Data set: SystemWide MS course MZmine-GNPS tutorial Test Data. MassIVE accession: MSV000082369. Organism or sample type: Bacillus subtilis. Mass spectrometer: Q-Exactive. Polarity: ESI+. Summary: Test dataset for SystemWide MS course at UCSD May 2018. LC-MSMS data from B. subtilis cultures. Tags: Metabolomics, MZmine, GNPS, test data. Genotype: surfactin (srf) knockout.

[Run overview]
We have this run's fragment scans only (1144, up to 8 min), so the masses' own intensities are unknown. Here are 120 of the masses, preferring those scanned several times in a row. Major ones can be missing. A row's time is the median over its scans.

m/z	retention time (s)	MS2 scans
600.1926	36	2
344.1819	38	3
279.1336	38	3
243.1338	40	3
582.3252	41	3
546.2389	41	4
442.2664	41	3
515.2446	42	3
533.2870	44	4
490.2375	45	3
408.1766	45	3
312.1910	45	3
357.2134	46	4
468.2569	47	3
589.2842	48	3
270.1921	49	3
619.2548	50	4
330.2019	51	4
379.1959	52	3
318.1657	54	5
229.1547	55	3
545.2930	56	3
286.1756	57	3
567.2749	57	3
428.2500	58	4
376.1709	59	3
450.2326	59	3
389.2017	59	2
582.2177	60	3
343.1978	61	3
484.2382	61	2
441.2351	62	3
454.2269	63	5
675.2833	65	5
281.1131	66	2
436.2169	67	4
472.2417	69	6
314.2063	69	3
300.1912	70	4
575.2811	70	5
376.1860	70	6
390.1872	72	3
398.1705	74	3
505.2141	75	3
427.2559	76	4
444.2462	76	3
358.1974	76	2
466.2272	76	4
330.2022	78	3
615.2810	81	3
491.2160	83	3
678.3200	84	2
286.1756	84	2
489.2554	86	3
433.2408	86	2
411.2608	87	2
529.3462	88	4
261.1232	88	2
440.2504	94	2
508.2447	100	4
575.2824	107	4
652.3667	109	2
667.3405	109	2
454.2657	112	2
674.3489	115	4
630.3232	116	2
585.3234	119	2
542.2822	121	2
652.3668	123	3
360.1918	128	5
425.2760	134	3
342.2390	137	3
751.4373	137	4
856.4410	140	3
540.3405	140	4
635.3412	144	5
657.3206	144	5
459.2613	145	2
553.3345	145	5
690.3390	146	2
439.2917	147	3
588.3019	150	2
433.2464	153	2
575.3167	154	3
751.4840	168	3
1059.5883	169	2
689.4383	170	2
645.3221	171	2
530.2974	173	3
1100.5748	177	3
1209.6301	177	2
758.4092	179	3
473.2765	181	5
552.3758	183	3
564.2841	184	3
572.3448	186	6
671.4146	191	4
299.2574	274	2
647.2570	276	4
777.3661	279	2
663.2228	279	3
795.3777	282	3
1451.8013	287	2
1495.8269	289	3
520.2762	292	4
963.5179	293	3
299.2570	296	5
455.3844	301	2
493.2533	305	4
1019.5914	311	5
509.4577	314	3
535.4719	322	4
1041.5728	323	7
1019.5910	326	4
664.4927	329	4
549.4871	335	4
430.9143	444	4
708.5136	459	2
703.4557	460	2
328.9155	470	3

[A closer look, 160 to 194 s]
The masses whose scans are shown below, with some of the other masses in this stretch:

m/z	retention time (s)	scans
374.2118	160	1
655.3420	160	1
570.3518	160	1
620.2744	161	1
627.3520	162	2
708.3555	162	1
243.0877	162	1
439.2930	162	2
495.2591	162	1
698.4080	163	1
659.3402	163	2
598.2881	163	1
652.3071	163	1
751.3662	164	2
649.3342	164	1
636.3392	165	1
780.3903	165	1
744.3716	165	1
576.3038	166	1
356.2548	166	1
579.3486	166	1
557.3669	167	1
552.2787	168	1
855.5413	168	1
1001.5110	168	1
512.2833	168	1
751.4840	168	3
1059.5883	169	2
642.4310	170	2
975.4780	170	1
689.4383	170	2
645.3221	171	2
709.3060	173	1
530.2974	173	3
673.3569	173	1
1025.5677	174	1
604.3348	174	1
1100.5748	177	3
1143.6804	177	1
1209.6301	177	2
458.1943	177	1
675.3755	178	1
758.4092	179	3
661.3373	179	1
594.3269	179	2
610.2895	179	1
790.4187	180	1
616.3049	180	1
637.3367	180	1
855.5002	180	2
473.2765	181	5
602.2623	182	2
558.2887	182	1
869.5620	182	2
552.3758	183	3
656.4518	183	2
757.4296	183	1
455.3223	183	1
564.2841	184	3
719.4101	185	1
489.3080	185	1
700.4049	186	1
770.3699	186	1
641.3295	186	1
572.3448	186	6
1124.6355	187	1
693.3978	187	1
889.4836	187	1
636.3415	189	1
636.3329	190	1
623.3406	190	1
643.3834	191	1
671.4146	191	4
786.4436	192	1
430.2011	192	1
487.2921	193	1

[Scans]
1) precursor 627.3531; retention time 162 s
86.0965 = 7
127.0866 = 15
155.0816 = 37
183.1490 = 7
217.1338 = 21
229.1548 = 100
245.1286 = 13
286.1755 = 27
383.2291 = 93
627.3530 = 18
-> [M+H]+ of C32H46N6O7; probably Isoleucine, L-prolyl-phenylalanyl-prolylglycyl-prolyl-, CCC(C)C(NC(=O)C1CCCN1C(=O)CNC(=O)C1CCCN1C(=O)C(Cc1ccccc1)NC(=O)C1CCCN1)C(=O)O or a near isomer. Estimated probability 0.72.
Peaks:
86.0965: C5H12N+
127.0866: C6H11N2O+
155.0816: C7H11N2O2+
183.1490: C10H19N2O+
217.1338: C13H17N2O+
229.1548: C11H21N2O3+
245.1286: C14H17N2O2+
286.1755: C13H24N3O4+
383.2291: C18H31N4O5+
627.3530: C32H47N6O7+ precursor

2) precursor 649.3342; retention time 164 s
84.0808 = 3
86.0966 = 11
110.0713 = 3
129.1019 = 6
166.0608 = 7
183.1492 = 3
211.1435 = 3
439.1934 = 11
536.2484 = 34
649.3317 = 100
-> Elutes with scan 1, and the two masses fit one molecule, C32H46N6O7, as [M+H]+ there and [M+Na]+ here. [M+Na]+ of C32H46N6O7; a weak lead is Isoleucine, L-prolyl-phenylalanyl-prolylglycyl-prolyl-, CCC(C)C(NC(=O)C1CCCN1C(=O)CNC(=O)C1CCCN1C(=O)C(Cc1ccccc1)NC(=O)C1CCCN1)C(=O)O or something close to it. Estimated probability 0.57. Likely class: Polypeptides. Another ion of the same compound would help confirm this.
Peaks:
84.0808: C5H10N+
86.0966: C5H12N+
110.0713: C5H8N3+
129.1019: C6H13N2O+
166.0608: C7H8N3O2+
183.1492: C10H19N2O+
211.1435: C11H19N2O2+
439.1934: C18H27N6O7+
649.3317: C32H46N6NaO7+ precursor

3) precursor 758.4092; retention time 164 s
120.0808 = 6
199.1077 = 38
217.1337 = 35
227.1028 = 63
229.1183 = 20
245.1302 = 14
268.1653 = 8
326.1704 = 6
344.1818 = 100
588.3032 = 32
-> C37H56N7O10+; most likely C37H55N7O10 as [M+H]+. No structure assigned. Estimated probability 0.85.
Candidates for C37H55N7O10 [M+H]+, with the chance of each:
CC(NC(=O)C(N)C(C)C)C(=O)N1CCCC1C(=O)NC(Cc1ccccc1)C(=O)N1CCCC1C(=O)NC(CCC(=O)O)C(=O)NC(C(=O)O)C(C)C (in silico): 0.22
something else: 0.78
Peaks:
120.0808: C8H10N+
199.1077: C9H15N2O3+
217.1337: C13H17N2O+
227.1028: C10H15N2O4+
229.1183: C10H17N2O4+
268.1653: C13H22N3O3+
326.1704: C15H24N3O5+
588.3032: C29H42N5O8+ loss of C8H14N2O2

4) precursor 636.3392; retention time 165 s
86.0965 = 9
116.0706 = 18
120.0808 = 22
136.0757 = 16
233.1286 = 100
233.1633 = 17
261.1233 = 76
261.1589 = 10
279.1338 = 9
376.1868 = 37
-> C34H46N5O7+; most likely C34H45N5O7 as [M+H]+. No structure assigned. Estimated probability 1.00.
Candidates for C34H45N5O7 [M+H]+, with the chance of each:
CC(C)CC(NC(=O)C(N)Cc1ccccc1)C(=O)N1CCCC1C(=O)NC(Cc1ccc(O)cc1)C(=O)N1CCCC1C(=O)O (in silico): 0.06
CCC(C)C(NC(=O)C(N)Cc1ccccc1)C(=O)N1CCCC1C(=O)NC(Cc1ccc(O)cc1)C(=O)N1CCCC1C(=O)O (in silico): 0.05
something else: 0.89
Peaks:
86.0965: C5H12N+
116.0706: C5H10NO2+
120.0808: C8H10N+
136.0757: C8H10NO+
233.1286: C13H17N2O2+
233.1633: C12H19N5+•
261.1233: C14H17N2O3+
279.1338: C14H19N2O4+
376.1868: C19H26N3O5+

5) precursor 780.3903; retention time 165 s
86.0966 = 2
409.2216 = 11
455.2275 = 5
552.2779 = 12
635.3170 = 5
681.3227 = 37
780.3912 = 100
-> C37H55N7NaO10+; most likely C37H55N7O10 as [M+Na]+. No structure assigned. Estimated probability 0.98.
Candidates for C37H55N7O10 [M+Na]+, with the chance of each:
CC(NC(=O)C(N)C(C)C)C(=O)N1CCCC1C(=O)NC(Cc1ccccc1)C(=O)N1CCCC1C(=O)NC(CCC(=O)O)C(=O)NC(C(=O)O)C(C)C (in silico): 0.21
something else: 0.79
Peaks:
86.0966: C5H12N+
780.3912: C37H55N7NaO10+ precursor

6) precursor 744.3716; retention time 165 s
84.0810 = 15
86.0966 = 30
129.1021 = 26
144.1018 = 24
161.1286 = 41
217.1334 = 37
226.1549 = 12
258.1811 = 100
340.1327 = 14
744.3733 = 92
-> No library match. No confident formula. Low-mass fragments fit 161.1286 C7H17N2O2+, 144.1018 C7H14NO2+, 129.1021 C6H13N2O+, 86.0966 C5H12N+, 84.0810 C5H10N+. Commonly read as 86.0966 (leucine or isoleucine immonium), 84.0810 (lysine or pipecolate immonium), though other structures fit.

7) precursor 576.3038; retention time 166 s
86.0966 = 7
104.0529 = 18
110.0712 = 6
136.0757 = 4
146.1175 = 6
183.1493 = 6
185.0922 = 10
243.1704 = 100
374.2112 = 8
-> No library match. No confident formula. Low-mass fragments fit 146.1175 C7H16NO2+, 110.0712 C5H8N3+, 86.0966 C5H12N+.

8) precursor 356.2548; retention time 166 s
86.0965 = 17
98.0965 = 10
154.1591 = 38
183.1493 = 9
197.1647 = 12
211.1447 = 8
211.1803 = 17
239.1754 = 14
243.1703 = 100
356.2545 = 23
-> C18H34N3O4+; most likely C18H33N3O4 as [M+H]+. No structure assigned. Estimated probability 0.80. Likely class: Carboxylic acids and derivatives.
Peaks:
86.0965: C5H12N+
98.0965: C6H12N+
154.1591: C10H20N+
183.1493: C10H19N2O+ loss of C8H15NO3
197.1647: C11H21N2O+ loss of C7H13NO3
211.1447: C11H19N2O2+ loss of C7H15NO2
211.1803: C12H23N2O+ loss of C6H11NO3
239.1754: C13H23N2O2+ loss of C5H11NO2
243.1703: C12H23N2O3+ loss of C6H11NO
356.2545: C18H34N3O4+ precursor

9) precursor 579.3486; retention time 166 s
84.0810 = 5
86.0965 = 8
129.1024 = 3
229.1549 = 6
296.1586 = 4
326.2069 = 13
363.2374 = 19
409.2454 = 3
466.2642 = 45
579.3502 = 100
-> C26H48N6NaO7+; most likely C26H48N6O7 as [M+Na]+. No structure assigned. Another ion of the same compound would help confirm this. Estimated probability 0.92.
Peaks:
84.0810: C5H10N+
86.0965: C5H12N+
129.1024: C6H13N2O+
229.1549: C11H21N2O3+
296.1586: C12H23N3NaO4+
326.2069: C16H28N3O4+
579.3502: C26H48N6NaO7+ precursor

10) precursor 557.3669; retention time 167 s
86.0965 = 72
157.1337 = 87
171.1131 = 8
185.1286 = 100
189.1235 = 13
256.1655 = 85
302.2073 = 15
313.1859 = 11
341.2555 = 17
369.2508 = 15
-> Comes out with scan 9, and together they fit one molecule, C26H48N6O7, as [M+Na]+ there and [M+H]+ here. So this ion is probably C26H49N6O7+.
Peaks:
86.0965: C5H12N+
157.1337: C8H17N2O+
171.1131: C8H15N2O2+
185.1286: C9H17N2O2+
189.1235: C8H17N2O3+
256.1655: C12H22N3O3+
302.2073: C14H28N3O4+
313.1859: C14H25N4O4+
341.2555: C17H33N4O3+
369.2508: C18H33N4O4+ loss of C8H16N2O3

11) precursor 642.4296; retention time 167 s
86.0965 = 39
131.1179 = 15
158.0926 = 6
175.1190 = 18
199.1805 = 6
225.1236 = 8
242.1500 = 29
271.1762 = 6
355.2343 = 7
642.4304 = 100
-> C29H56N9O7+; most likely C29H55N9O7 as [M+H]+. No structure assigned. Estimated probability 0.99.
Peaks:
86.0965: C5H12N+
131.1179: C6H15N2O+
158.0926: C6H12N3O2+
175.1190: C6H15N4O2+
199.1805: C11H23N2O+
225.1236: C11H17N2O3+
242.1500: C11H20N3O3+
271.1762: C12H23N4O3+
355.2343: C17H31N4O4+
642.4304: C29H56N9O7+ precursor

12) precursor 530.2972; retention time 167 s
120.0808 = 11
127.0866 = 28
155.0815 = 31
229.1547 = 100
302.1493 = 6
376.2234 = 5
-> C27H40N5O6+; most likely C27H39N5O6 as [M+H]+. No structure assigned. Estimated probability 0.98.
Candidates for C27H39N5O6 [M+H]+, with the chance of each:
CCC(C)C(NC(=O)C1CCCN1C(=O)C(Cc1ccccc1)NC(=O)C1CCCN1C(=O)CN)C(=O)O: 0.49
CC(C)CC(NC(=O)C1CCCN1C(=O)C(Cc1ccccc1)NC(=O)C1CCCN1C(=O)CN)C(=O)O: 0.21
something else: 0.30
Peaks:
120.0808: C8H10N+
127.0866: C6H11N2O+
155.0815: C7H11N2O2+
229.1547: C11H21N2O3+
302.1493: C16H20N3O3+
376.2234: C20H30N3O4+ loss of C7H10N2O2

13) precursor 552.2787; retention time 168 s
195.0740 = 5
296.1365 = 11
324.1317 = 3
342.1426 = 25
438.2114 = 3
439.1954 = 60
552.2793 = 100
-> [M+Na]+ of C27H39N5O6; a weak lead is CC(C)CC(NC(=O)C1CCCN1C(=O)C(Cc1ccccc1)NC(=O)C1CCCN1C(=O)CN)C(=O)O or something close to it. Estimated probability 0.52. Likely class: Polypeptides.
Peaks:
195.0740: C7H12N2NaO3+
342.1426: C16H21N3NaO4+
438.2114: C21H29N5NaO4+ loss of C6H10O2
439.1954: C21H28N4NaO5+ loss of C6H11NO
552.2793: C27H39N5NaO6+ precursor

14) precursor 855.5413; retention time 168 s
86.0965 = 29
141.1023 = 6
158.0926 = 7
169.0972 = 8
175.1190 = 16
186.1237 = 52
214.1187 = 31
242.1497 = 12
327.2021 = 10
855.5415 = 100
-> C38H71N12O10+; most likely C38H70N12O10 as [M+H]+. No structure assigned. Estimated probability 0.94.
Peaks:
86.0965: C5H12N+
141.1023: C7H13N2O+
158.0926: C6H12N3O2+
169.0972: C8H13N2O2+
175.1190: C6H15N4O2+
186.1237: C8H16N3O2+
214.1187: C9H16N3O3+
242.1497: C11H20N3O3+
855.5415: C38H71N12O10+ precursor

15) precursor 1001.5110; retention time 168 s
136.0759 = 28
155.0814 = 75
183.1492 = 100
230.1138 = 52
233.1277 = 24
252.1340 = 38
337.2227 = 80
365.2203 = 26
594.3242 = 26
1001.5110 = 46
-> [M+H]+ of C50H68N10O12; a weak lead is CCC(C)C(NC(=O)C1CCCN1C(=O)CNC(=O)C1CCCN1C(=O)C(Cc1ccccc1)NC(=O)C1CCCN1C(=O)C(N)Cc1ccc(O)cc1)C(=O)N1CCCC1C(=O)NC(CC(N)=O)C(=O)O or something close to it. Estimated probability 0.52.
Candidates for C50H68N10O12 [M+H]+, with the chance of each:
CCC(C)C(NC(=O)C1CCCN1C(=O)CNC(=O)C1CCCN1C(=O)C(Cc1ccccc1)NC(=O)C1CCCN1C(=O)C(N)Cc1ccc(O)cc1)C(=O)N1CCCC1C(=O)NC(CC(N)=O)C(=O)O: 0.39
something else: 0.61
Peaks:
136.0759: C8H10NO+
155.0814: C7H11N2O2+
183.1492: C10H19N2O+
230.1138: C9H16N3O4+
233.1277: C13H17N2O2+
252.1340: C12H18N3O3+
365.2203: C19H25N8+
1001.5110: C50H69N10O12+ precursor

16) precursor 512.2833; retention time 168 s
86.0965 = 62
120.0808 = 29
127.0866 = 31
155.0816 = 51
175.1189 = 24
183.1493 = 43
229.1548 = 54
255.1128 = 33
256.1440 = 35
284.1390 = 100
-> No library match. No confident formula. Low-mass fragments fit 155.0816 C7H11N2O2+, 127.0866 C6H11N2O+, 120.0808 C8H10N+, 86.0965 C5H12N+. Commonly read as 120.0808 (phenylalanine immonium), 86.0965 (leucine or isoleucine immonium), though other structures fit.

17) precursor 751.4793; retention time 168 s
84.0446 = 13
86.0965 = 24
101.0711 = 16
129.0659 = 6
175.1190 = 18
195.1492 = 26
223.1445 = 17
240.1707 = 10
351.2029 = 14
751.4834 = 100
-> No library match. No confident formula. Low-mass fragments fit 129.0659 C5H9N2O2+, 101.0711 C4H9N2O+, 86.0965 C5H12N+, 84.0446 C4H6NO+. Commonly read as 86.0965 (leucine or isoleucine immonium), 84.0446 (glutamate or glutamine fragment), though other structures fit.

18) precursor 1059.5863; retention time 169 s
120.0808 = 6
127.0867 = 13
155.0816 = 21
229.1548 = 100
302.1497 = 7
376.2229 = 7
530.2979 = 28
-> Appears at about the same time as scan 13, and together they fit one molecule, C27H39N5O6, as [M+Na]+ there and [2M+H]+ here. So this ion is probably C54H79N10O12+.
Peaks:
120.0808: C8H10N+
127.0867: C6H11N2O+
155.0816: C7H11N2O2+
229.1548: C11H21N2O3+
302.1497: C16H20N3O3+
376.2229: C20H30N3O4+

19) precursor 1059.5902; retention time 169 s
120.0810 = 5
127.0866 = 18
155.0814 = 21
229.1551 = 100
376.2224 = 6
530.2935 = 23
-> Comes out with scan 13, and together they fit one molecule, C27H39N5O6, as [M+Na]+ there and [2M+H]+ here. That would make the ion C54H79N10O12+.
Peaks:
120.0810: C8H10N+
127.0866: C6H11N2O+
155.0814: C7H11N2O2+
229.1551: C11H21N2O3+
376.2224: C20H30N3O4+

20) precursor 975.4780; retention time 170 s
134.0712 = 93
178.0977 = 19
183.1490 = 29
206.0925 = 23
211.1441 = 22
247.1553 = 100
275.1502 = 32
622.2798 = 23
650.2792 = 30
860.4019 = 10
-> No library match. No confident formula. Low-mass fragments fit 134.0712 C7H8N3+.

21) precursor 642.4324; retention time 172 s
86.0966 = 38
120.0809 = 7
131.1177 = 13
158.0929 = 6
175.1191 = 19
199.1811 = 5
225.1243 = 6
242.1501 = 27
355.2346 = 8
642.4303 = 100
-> C29H56N9O7+; most likely C29H55N9O7 as [M+H]+. No structure assigned. Estimated probability 0.99.
Peaks:
86.0966: C5H12N+
120.0809: C8H10N+
131.1177: C6H15N2O+
158.0929: C6H12N3O2+
175.1191: C6H15N4O2+
199.1811: C11H23N2O+
225.1243: C11H17N2O3+
242.1501: C11H20N3O3+
355.2346: C17H31N4O4+
642.4303: C29H56N9O7+ precursor

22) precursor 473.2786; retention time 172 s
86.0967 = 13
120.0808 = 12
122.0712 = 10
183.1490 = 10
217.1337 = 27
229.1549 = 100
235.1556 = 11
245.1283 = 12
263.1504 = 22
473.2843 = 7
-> C25H37N4O5+; most likely C25H36N4O5 as [M+H]+. No structure assigned. Estimated probability 0.94. Likely class: Polypeptides.
Candidates for C25H36N4O5 [M+H]+, with the chance of each:
CCC(C)C(NC(=O)C1CCCN1C(=O)C(Cc1ccccc1)NC(=O)C1CCCN1)C(=O)O (in silico): 0.19
CC(C)CC(NC(=O)C1CCCN1C(=O)C(Cc1ccccc1)NC(=O)C1CCCN1)C(=O)O (in silico): 0.03
something else: 0.78
Peaks:
86.0967: C5H12N+
120.0808: C8H10N+
122.0712: C6H8N3+
183.1490: C10H19N2O+
217.1337: C13H17N2O+
229.1549: C11H21N2O3+
235.1556: C12H19N4O+
245.1283: C14H17N2O2+
263.1504: C13H19N4O2+

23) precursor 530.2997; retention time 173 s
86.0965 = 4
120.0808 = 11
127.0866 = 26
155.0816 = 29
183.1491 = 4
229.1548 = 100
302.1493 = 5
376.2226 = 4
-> C27H40N5O6+; most likely C27H39N5O6 as [M+H]+. No structure assigned. Estimated probability 0.98.
Candidates for C27H39N5O6 [M+H]+, with the chance of each:
CCC(C)C(NC(=O)C1CCCN1C(=O)C(Cc1ccccc1)NC(=O)C1CCCN1C(=O)CN)C(=O)O: 0.49
CC(C)CC(NC(=O)C1CCCN1C(=O)C(Cc1ccccc1)NC(=O)C1CCCN1C(=O)CN)C(=O)O: 0.21
something else: 0.30
Peaks:
86.0965: C5H12N+
120.0808: C8H10N+
127.0866: C6H11N2O+
155.0816: C7H11N2O2+
183.1491: C10H19N2O+
229.1548: C11H21N2O3+
302.1493: C16H20N3O3+
376.2226: C20H30N3O4+ loss of C7H10N2O2

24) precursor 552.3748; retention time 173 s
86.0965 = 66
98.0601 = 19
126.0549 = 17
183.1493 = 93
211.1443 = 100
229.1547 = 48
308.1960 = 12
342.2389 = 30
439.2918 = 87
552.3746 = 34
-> C28H50N5O6+; most likely C28H49N5O6 as [M+H]+. No structure assigned. Estimated probability 0.95.
Candidates for C28H49N5O6 [M+H]+, with the chance of each:
CC(C)CC(N)C(=O)N1CCCC1C(=O)NC(CC(C)C)C(=O)N1CCCC1C(=O)NC(CC(C)C)C(=O)O: 0.33
CCC(C)C(N)C(=O)N1CCCC1C(=O)NC(C(=O)N1CCCC1C(=O)NC(C(=O)O)C(C)CC)C(C)CC (in silico): 0.10
something else: 0.57
Peaks:
86.0965: C5H12N+
98.0601: C5H8NO+
126.0549: C6H8NO2+
183.1493: C10H19N2O+
211.1443: C11H19N2O2+
229.1547: C11H21N2O3+
308.1960: C16H26N3O3+
342.2389: C17H32N3O4+
439.2918: C22H39N4O5+ loss of C6H11NO
552.3746: C28H50N5O6+ precursor

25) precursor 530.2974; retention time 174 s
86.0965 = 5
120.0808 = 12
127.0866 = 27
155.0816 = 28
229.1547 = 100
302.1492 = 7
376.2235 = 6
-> C27H40N5O6+; most likely C27H39N5O6 as [M+H]+. No structure assigned. Estimated probability 0.97.
Candidates for C27H39N5O6 [M+H]+, with the chance of each:
CCC(C)C(NC(=O)C1CCCN1C(=O)C(Cc1ccccc1)NC(=O)C1CCCN1C(=O)CN)C(=O)O: 0.49
CC(C)CC(NC(=O)C1CCCN1C(=O)C(Cc1ccccc1)NC(=O)C1CCCN1C(=O)CN)C(=O)O: 0.21
something else: 0.30
Peaks:
86.0965: C5H12N+
120.0808: C8H10N+
127.0866: C6H11N2O+
155.0816: C7H11N2O2+
229.1547: C11H21N2O3+
302.1492: C16H20N3O3+
376.2235: C20H30N3O4+ loss of C7H10N2O2

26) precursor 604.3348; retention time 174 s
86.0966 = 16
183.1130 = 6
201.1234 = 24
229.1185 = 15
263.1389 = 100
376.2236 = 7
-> C30H46N5O8+; most likely C30H45N5O8 as [M+H]+. No structure assigned. Estimated probability 0.99.
Candidates for C30H45N5O8 [M+H]+, with the chance of each:
CC(C)CC(NC(=O)C(NC(=O)C(N)CCC(=O)O)C(C)C)C(=O)N1CCCC1C(=O)NC(Cc1ccccc1)C(=O)O (in silico): 0.14
CCC(C)C(NC(=O)C(NC(=O)C(N)CCC(=O)O)C(C)C)C(=O)N1CCCC1C(=O)NC(Cc1ccccc1)C(=O)O (in silico): 0.07
something else: 0.79
Peaks:
86.0966: C5H12N+
183.1130: C9H15N2O2+
201.1234: C9H17N2O3+
229.1185: C10H17N2O4+
263.1389: C14H19N2O3+
376.2236: C20H30N3O4+

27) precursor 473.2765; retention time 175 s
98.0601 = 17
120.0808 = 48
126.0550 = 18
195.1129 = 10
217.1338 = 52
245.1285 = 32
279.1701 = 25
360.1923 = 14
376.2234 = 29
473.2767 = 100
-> C25H37N4O5+; most likely C25H36N4O5 as [M+H]+. No structure assigned. Estimated probability 0.95. Likely class: Polypeptides.
Candidates for C25H36N4O5 [M+H]+, with the chance of each:
CC(C)CC(NC(=O)C(Cc1ccccc1)NC(=O)C1CCCN1C(=O)C1CCCN1)C(=O)O (in silico): 0.16
CCC(C)C(NC(=O)C(Cc1ccccc1)NC(=O)C1CCCN1C(=O)C1CCCN1)C(=O)O (in silico): 0.07
something else: 0.77
Peaks:
98.0601: C5H8NO+
120.0808: C8H10N+
126.0550: C6H8NO2+
195.1129: C10H15N2O2+
217.1338: C13H17N2O+
245.1285: C14H17N2O2+
279.1701: C15H23N2O3+ loss of C10H14N2O2
360.1923: C19H26N3O4+ loss of C6H11NO
376.2234: C20H30N3O4+ loss of C5H7NO
473.2767: C25H37N4O5+ precursor

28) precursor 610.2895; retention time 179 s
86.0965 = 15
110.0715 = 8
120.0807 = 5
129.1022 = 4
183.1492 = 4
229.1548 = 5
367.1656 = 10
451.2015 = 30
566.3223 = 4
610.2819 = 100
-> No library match. No confident formula. Low-mass fragments fit 129.1022 C6H13N2O+, 120.0807 C8H10N+, 110.0715 C5H8N3+, 86.0965 C5H12N+. Commonly read as 120.0807 (phenylalanine immonium), 110.0715 (histidine immonium), 86.0965 (leucine or isoleucine immonium), though other structures fit.

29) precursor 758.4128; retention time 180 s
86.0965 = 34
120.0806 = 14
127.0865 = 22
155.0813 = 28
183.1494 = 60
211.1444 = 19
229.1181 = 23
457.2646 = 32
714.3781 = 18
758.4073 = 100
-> C37H56N7O10+; most likely C37H55N7O10 as [M+H]+. No structure assigned. Estimated probability 0.91.
Peaks:
86.0965: C5H12N+
120.0806: C8H10N+
127.0865: C6H11N2O+
155.0813: C7H11N2O2+
183.1494: C10H19N2O+
211.1444: C11H19N2O2+
229.1181: C10H17N2O4+
758.4073: C37H56N7O10+ precursor

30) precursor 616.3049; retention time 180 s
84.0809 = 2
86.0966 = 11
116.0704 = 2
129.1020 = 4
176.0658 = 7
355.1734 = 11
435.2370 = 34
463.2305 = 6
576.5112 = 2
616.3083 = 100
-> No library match. Formula candidates: C32H46N3O7S+ 0.15. Low-mass fragments fit 116.0704 C5H10NO2+, 86.0966 C5H12N+, 84.0809 C5H10N+. Commonly read as 86.0966 (leucine or isoleucine immonium), though other structures fit.

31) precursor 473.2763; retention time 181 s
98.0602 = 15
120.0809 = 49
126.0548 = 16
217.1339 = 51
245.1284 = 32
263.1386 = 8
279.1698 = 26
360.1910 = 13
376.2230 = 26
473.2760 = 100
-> C25H37N4O5+; most likely C25H36N4O5 as [M+H]+. No structure assigned. Estimated probability 0.98.
Candidates for C25H36N4O5 [M+H]+, with the chance of each:
CCC(C)C(NC(=O)C(Cc1ccccc1)NC(=O)C1CCCN1C(=O)C1CCCN1)C(=O)O (in silico): 0.06
CC(C)CC(NC(=O)C(Cc1ccccc1)NC(=O)C1CCCN1C(=O)C1CCCN1)C(=O)O (in silico): 0.05
something else: 0.89
Peaks:
98.0602: C5H8NO+
120.0809: C8H10N+
126.0548: C6H8NO2+
217.1339: C13H17N2O+
245.1284: C14H17N2O2+
263.1386: C14H19N2O3+
279.1698: C15H23N2O3+ loss of C10H14N2O2
360.1910: C19H26N3O4+ loss of C6H11NO
376.2230: C20H30N3O4+ loss of C5H7NO
473.2760: C25H37N4O5+ precursor

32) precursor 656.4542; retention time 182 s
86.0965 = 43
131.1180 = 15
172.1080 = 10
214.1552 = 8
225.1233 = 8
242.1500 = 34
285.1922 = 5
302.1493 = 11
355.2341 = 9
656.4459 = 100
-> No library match. No confident formula. Low-mass fragments fit 172.1080 C7H14N3O2+, 131.1180 C6H15N2O+, 86.0965 C5H12N+. Commonly read as 86.0965 (leucine or isoleucine immonium), though other structures fit.

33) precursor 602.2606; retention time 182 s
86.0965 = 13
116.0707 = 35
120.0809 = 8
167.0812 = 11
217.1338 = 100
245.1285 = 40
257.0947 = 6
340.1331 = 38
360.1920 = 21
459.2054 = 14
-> C29H40N5O7S+; most likely C29H39N5O7S as [M+H]+. No structure assigned. Estimated probability 1.00.
Candidates for C29H39N5O7S [M+H]+, with the chance of each:
CSCCC(NC(=O)C1CCC(=O)N1)C(=O)N1CCCC1C(=O)NC(Cc1ccccc1)C(=O)N1CCCC1C(=O)O (in silico): 0.22
something else: 0.78
Peaks:
86.0965: C5H12N+
116.0707: C5H10NO2+
120.0809: C8H10N+
167.0812: C8H11N2O2+
217.1338: C13H17N2O+
245.1285: C14H17N2O2+
340.1331: C15H22N3O4S+
459.2054: C23H31N4O4S+ loss of C6H9NO3

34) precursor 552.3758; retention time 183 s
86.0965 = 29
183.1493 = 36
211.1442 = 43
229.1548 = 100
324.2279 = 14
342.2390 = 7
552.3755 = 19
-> C28H50N5O6+; most likely C28H49N5O6 as [M+H]+. No structure assigned. Estimated probability 1.00.
Candidates for C28H49N5O6 [M+H]+, with the chance of each:
CC(C)CC(N)C(=O)N1CCCC1C(=O)NC(CC(C)C)C(=O)N1CCCC1C(=O)NC(CC(C)C)C(=O)O: 0.33
CCC(C)C(N)C(=O)N1CCCC1C(=O)NC(C(=O)N1CCCC1C(=O)NC(C(=O)O)C(C)CC)C(C)CC (in silico): 0.10
something else: 0.57
Peaks:
86.0965: C5H12N+
183.1493: C10H19N2O+
211.1442: C11H19N2O2+
229.1548: C11H21N2O3+
324.2279: C17H30N3O3+
342.2390: C17H32N3O4+
552.3755: C28H50N5O6+ precursor

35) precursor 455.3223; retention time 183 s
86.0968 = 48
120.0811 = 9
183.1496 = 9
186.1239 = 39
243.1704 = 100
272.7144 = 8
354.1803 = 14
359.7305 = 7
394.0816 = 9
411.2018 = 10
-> Best ion formula, uncertain: C23H43N4O5+. Estimated probability 0.63.
Peaks:
86.0968: C5H12N+
120.0811: C8H10N+
183.1496: C10H19N2O+
186.1239: C8H16N3O2+
243.1704: C12H23N2O3+

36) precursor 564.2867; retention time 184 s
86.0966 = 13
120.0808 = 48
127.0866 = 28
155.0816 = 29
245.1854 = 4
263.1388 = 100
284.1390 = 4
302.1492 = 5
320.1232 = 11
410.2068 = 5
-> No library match. No confident formula. Low-mass fragments fit 155.0816 C7H11N2O2+, 127.0866 C6H11N2O+, 120.0808 C8H10N+, 86.0966 C5H12N+. Commonly read as 120.0808 (phenylalanine immonium), though other structures fit.

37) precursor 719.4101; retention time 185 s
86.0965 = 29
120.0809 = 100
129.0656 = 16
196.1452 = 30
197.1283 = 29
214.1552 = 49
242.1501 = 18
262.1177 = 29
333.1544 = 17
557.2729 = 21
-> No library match. No confident formula. Low-mass fragments fit 129.0656 C5H9N2O2+, 120.0809 C8H10N+, 86.0965 C5H12N+. Commonly read as 120.0809 (phenylalanine immonium), 86.0965 (leucine or isoleucine immonium), though other structures fit.

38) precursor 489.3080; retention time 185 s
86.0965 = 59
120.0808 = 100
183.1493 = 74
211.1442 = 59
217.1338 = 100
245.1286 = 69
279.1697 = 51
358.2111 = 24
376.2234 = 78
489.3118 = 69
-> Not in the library, but it fragments like diprotin A (CCC(C)C(N)C(=O)N1CCCC1C(=O)NC(C(=O)O)C(C)CC) offset by +147.0684 = +C9H9NO. 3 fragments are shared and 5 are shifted. Formula C26H40N4O5, [M+H]+. The scaffold is a hypothesis.
Peaks:
86.0965: C5H12N+
183.1493: C10H19N2O+
211.1442: C11H19N2O2+
217.1338: C13H17N2O+
245.1286: C14H17N2O2+
279.1697: C15H23N2O3+
358.2111: C20H28N3O3+ loss of C6H13NO2
376.2234: C20H30N3O4+ loss of C6H11NO
489.3118: C26H41N4O5+ precursor

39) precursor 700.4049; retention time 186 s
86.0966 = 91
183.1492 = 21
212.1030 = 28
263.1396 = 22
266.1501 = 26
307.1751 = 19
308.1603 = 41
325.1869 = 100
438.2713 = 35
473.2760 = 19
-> C35H54N7O8+; most likely C35H53N7O8 as [M+H]+. No structure assigned. Estimated probability 0.96.
Peaks:
86.0966: C5H12N+
183.1492: C10H19N2O+
212.1030: C9H14N3O3+
263.1396: C14H19N2O3+
266.1501: C13H20N3O3+
307.1751: C14H27O7+
308.1603: C15H22N3O4+
438.2713: C21H36N5O5+
473.2760: C25H37N4O5+

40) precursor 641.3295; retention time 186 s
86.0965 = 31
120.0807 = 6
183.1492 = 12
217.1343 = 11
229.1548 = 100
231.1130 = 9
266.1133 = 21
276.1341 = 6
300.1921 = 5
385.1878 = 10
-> C32H45N6O8+; most likely C32H44N6O8 as [M+H]+. No structure assigned. Estimated probability 0.77.
Peaks:
86.0965: C5H12N+
120.0807: C8H10N+
183.1492: C10H19N2O+
217.1343: C13H17N2O+
229.1548: C11H21N2O3+
231.1130: C13H15N2O2+
266.1133: C12H16N3O4+
276.1341: C14H18N3O3+
300.1921: C14H26N3O4+
385.1878: C20H25N4O4+

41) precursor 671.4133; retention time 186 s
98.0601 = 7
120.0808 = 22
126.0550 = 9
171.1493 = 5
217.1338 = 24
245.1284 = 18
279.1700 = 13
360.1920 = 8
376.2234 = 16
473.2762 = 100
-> [M+H]+ of C35H54N6O7; a weak lead is CC(C)CC(NC(=O)C(Cc1ccccc1)NC(=O)C1CCCN1C(=O)C1CCCN1C(=O)C(NC(=O)C(N)C(C)C)C(C)C)C(=O)O or something close to it. Estimated probability 0.56. Likely class: Polypeptides.
Peaks:
98.0601: C5H8NO+
120.0808: C8H10N+
126.0550: C6H8NO2+
171.1493: C9H19N2O+
217.1338: C13H17N2O+
245.1284: C14H17N2O2+
279.1700: C15H23N2O3+
360.1920: C19H26N3O4+
376.2234: C20H30N3O4+
473.2762: C25H37N4O5+ loss of C10H18N2O2

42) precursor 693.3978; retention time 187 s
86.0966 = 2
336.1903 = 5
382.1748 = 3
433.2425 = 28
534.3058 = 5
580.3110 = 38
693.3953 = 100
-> Elutes with scan 41, and the two masses fit one molecule, C35H54N6O7, as [M+H]+ there and [M+Na]+ here. That would make the ion C35H54N6NaO7+.
Candidates for C35H54N6O7 [M+Na]+, with the chance of each:
CC(C)CC(NC(=O)C(Cc1ccccc1)NC(=O)C1CCCN1C(=O)C1CCCN1C(=O)C(NC(=O)C(N)C(C)C)C(C)C)C(=O)O: 0.45
CCC(C)C(NC(=O)C(Cc1ccccc1)NC(=O)C1CCCN1C(=O)C1CCCN1C(=O)C(NC(=O)C(N)C(C)C)C(C)C)C(=O)O (in silico): 0.05
something else: 0.50
Peaks:
86.0966: C5H12N+
336.1903: C15H27N3NaO4+
693.3953: C35H54N6NaO7+ precursor

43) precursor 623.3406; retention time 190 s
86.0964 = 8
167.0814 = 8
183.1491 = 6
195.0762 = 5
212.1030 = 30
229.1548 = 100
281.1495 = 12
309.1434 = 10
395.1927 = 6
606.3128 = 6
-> C29H47N6O9+; most likely C29H46N6O9 as [M+H]+. No structure assigned. Estimated probability 0.98.
Peaks:
86.0964: C5H12N+
167.0814: C8H11N2O2+
183.1491: C10H19N2O+
195.0762: C9H11N2O3+
212.1030: C9H14N3O3+
229.1548: C11H21N2O3+
281.1495: C14H21N2O4+
395.1927: C18H27N4O6+
606.3128: C29H44N5O9+ loss of NH3

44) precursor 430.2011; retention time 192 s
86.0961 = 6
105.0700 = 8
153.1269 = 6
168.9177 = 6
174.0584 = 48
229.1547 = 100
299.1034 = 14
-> C19H32N3O6S+; most likely C19H31N3O6S as [M+H]+. No structure assigned. Estimated probability 0.90.
Peaks:
86.0961: C5H12N+
105.0700: C8H9+
153.1269: C10H17O+
174.0584: C7H12NO2S+
229.1547: C11H21N2O3+

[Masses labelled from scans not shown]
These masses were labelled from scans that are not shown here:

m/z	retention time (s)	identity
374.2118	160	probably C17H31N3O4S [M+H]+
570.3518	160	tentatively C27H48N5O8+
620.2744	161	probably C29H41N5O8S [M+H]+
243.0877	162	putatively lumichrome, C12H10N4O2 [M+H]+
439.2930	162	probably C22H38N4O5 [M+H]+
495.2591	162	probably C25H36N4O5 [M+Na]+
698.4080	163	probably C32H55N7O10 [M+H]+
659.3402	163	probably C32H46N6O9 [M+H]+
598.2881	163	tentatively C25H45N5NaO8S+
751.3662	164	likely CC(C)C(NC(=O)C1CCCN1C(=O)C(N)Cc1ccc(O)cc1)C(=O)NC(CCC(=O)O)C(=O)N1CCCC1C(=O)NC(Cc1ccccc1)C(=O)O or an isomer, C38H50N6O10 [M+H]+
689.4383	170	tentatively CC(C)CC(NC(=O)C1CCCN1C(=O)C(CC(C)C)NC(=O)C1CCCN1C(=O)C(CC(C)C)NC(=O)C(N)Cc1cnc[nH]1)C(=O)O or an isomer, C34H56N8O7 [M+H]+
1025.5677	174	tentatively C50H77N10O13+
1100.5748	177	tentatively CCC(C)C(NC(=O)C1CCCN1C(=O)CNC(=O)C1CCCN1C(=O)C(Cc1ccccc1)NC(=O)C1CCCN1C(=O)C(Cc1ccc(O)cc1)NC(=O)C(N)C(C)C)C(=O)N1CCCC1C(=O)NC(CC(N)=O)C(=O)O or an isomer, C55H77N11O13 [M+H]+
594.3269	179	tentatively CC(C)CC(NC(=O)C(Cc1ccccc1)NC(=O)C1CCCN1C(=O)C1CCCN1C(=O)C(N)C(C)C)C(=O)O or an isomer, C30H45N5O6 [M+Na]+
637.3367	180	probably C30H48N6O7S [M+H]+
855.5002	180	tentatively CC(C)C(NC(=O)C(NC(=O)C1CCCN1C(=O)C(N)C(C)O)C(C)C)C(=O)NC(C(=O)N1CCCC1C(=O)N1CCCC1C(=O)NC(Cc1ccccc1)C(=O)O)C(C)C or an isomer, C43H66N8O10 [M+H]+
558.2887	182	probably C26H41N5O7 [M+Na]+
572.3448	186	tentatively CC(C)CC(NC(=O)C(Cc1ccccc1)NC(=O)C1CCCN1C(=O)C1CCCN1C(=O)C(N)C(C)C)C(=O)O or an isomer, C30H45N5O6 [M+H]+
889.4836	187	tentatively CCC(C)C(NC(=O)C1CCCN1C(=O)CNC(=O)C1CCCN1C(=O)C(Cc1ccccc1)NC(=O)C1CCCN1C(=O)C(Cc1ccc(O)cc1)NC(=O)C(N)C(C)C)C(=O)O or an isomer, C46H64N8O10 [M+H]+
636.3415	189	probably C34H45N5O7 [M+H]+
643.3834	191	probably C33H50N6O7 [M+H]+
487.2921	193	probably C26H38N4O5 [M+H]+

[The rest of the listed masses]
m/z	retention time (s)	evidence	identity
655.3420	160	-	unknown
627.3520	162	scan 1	likely Isoleucine, L-prolyl-phenylalanyl-prolylglycyl-prolyl- or an isomer, C32H46N6O7 [M+H]+
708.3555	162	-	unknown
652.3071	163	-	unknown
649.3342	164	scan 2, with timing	probably [M+Na]+ of the molecule that gives 627.3520 (C32H46N6O7)
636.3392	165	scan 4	probably C34H45N5O7 [M+H]+
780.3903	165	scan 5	probably C37H55N7O10 [M+Na]+
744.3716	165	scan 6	unknown
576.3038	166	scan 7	unknown
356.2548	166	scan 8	probably C18H33N3O4 [M+H]+
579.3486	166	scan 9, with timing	probably [M+Na]+ of the molecule that gives 557.3669 (C26H48N6O7)
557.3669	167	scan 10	probably C26H48N6O7 [M+H]+
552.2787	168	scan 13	tentatively CC(C)CC(NC(=O)C1CCCN1C(=O)C(Cc1ccccc1)NC(=O)C1CCCN1C(=O)CN)C(=O)O or an isomer, C27H39N5O6 [M+Na]+
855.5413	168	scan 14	probably C38H70N12O10 [M+H]+
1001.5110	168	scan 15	tentatively CCC(C)C(NC(=O)C1CCCN1C(=O)CNC(=O)C1CCCN1C(=O)C(Cc1ccccc1)NC(=O)C1CCCN1C(=O)C(N)Cc1ccc(O)cc1)C(=O)N1CCCC1C(=O)NC(CC(N)=O)C(=O)O or an isomer, C50H68N10O12 [M+H]+
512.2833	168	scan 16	unknown
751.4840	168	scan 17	unknown
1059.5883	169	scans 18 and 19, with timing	probably [2M+H]+ of the molecule that gives 552.2787 (C27H39N5O6)
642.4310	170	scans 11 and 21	probably C29H55N9O7 [M+H]+
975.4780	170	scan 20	unknown
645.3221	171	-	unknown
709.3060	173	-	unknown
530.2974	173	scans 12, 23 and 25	probably C27H39N5O6 [M+H]+
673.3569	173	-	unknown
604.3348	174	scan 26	probably C30H45N5O8 [M+H]+
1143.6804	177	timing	probably [2M+H]+ of the molecule that gives 594.3269 (C30H45N5O6)
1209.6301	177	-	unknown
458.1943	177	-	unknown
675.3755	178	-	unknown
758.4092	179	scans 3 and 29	probably C37H55N7O10 [M+H]+
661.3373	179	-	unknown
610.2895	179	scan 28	unknown
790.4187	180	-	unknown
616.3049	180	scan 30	unknown
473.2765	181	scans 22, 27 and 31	probably C25H36N4O5 [M+H]+
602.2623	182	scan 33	probably C29H39N5O7S [M+H]+
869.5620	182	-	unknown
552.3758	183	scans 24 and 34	probably C28H49N5O6 [M+H]+
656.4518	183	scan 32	unknown
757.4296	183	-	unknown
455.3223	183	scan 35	tentatively C23H43N4O5+
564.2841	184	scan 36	unknown
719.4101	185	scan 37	unknown
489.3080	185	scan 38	probably C26H40N4O5 [M+H]+
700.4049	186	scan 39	probably C35H53N7O8 [M+H]+
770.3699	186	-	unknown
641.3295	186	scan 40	probably C32H44N6O8 [M+H]+
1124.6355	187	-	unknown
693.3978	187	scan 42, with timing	probably [M+Na]+ of the molecule that gives 671.4146 (C35H54N6O7)
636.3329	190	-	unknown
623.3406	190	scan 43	probably C29H46N6O9 [M+H]+
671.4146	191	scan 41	tentatively CC(C)CC(NC(=O)C(Cc1ccccc1)NC(=O)C1CCCN1C(=O)C1CCCN1C(=O)C(NC(=O)C(N)C(C)C)C(C)C)C(=O)O or an isomer, C35H54N6O7 [M+H]+
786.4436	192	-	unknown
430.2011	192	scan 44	probably C19H31N3O6S [M+H]+

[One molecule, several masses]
- At 162 s, 2 masses probably come from one molecule, likely Isoleucine, L-prolyl-phenylalanyl-prolylglycyl-prolyl- or an isomer (C32H46N6O7): 627.3520 [M+H]+ and 649.3342 [M+Na]+.
- At 167 s, 2 masses probably come from one molecule, C26H48N6O7: 557.3669 [M+H]+ and 579.3486 [M+Na]+.
- At 168 s, 2 masses probably come from one molecule, tentatively CC(C)CC(NC(=O)C1CCCN1C(=O)C(Cc1ccccc1)NC(=O)C1CCCN1C(=O)CN)C(=O)O or an isomer (C27H39N5O6): 552.2787 [M+Na]+ and 1059.5883 [2M+H]+.
- At 179 s, 2 masses probably come from one molecule, tentatively CC(C)CC(NC(=O)C(Cc1ccccc1)NC(=O)C1CCCN1C(=O)C1CCCN1C(=O)C(N)C(C)C)C(=O)O or an isomer (C30H45N5O6): 594.3269 [M+Na]+ and 1143.6804 [2M+H]+.
- At 191 s, 2 masses probably come from one molecule, tentatively CC(C)CC(NC(=O)C(Cc1ccccc1)NC(=O)C1CCCN1C(=O)C1CCCN1C(=O)C(NC(=O)C(N)C(C)C)C(C)C)C(=O)O or an isomer (C35H54N6O7): 671.4146 [M+H]+ and 693.3978 [M+Na]+.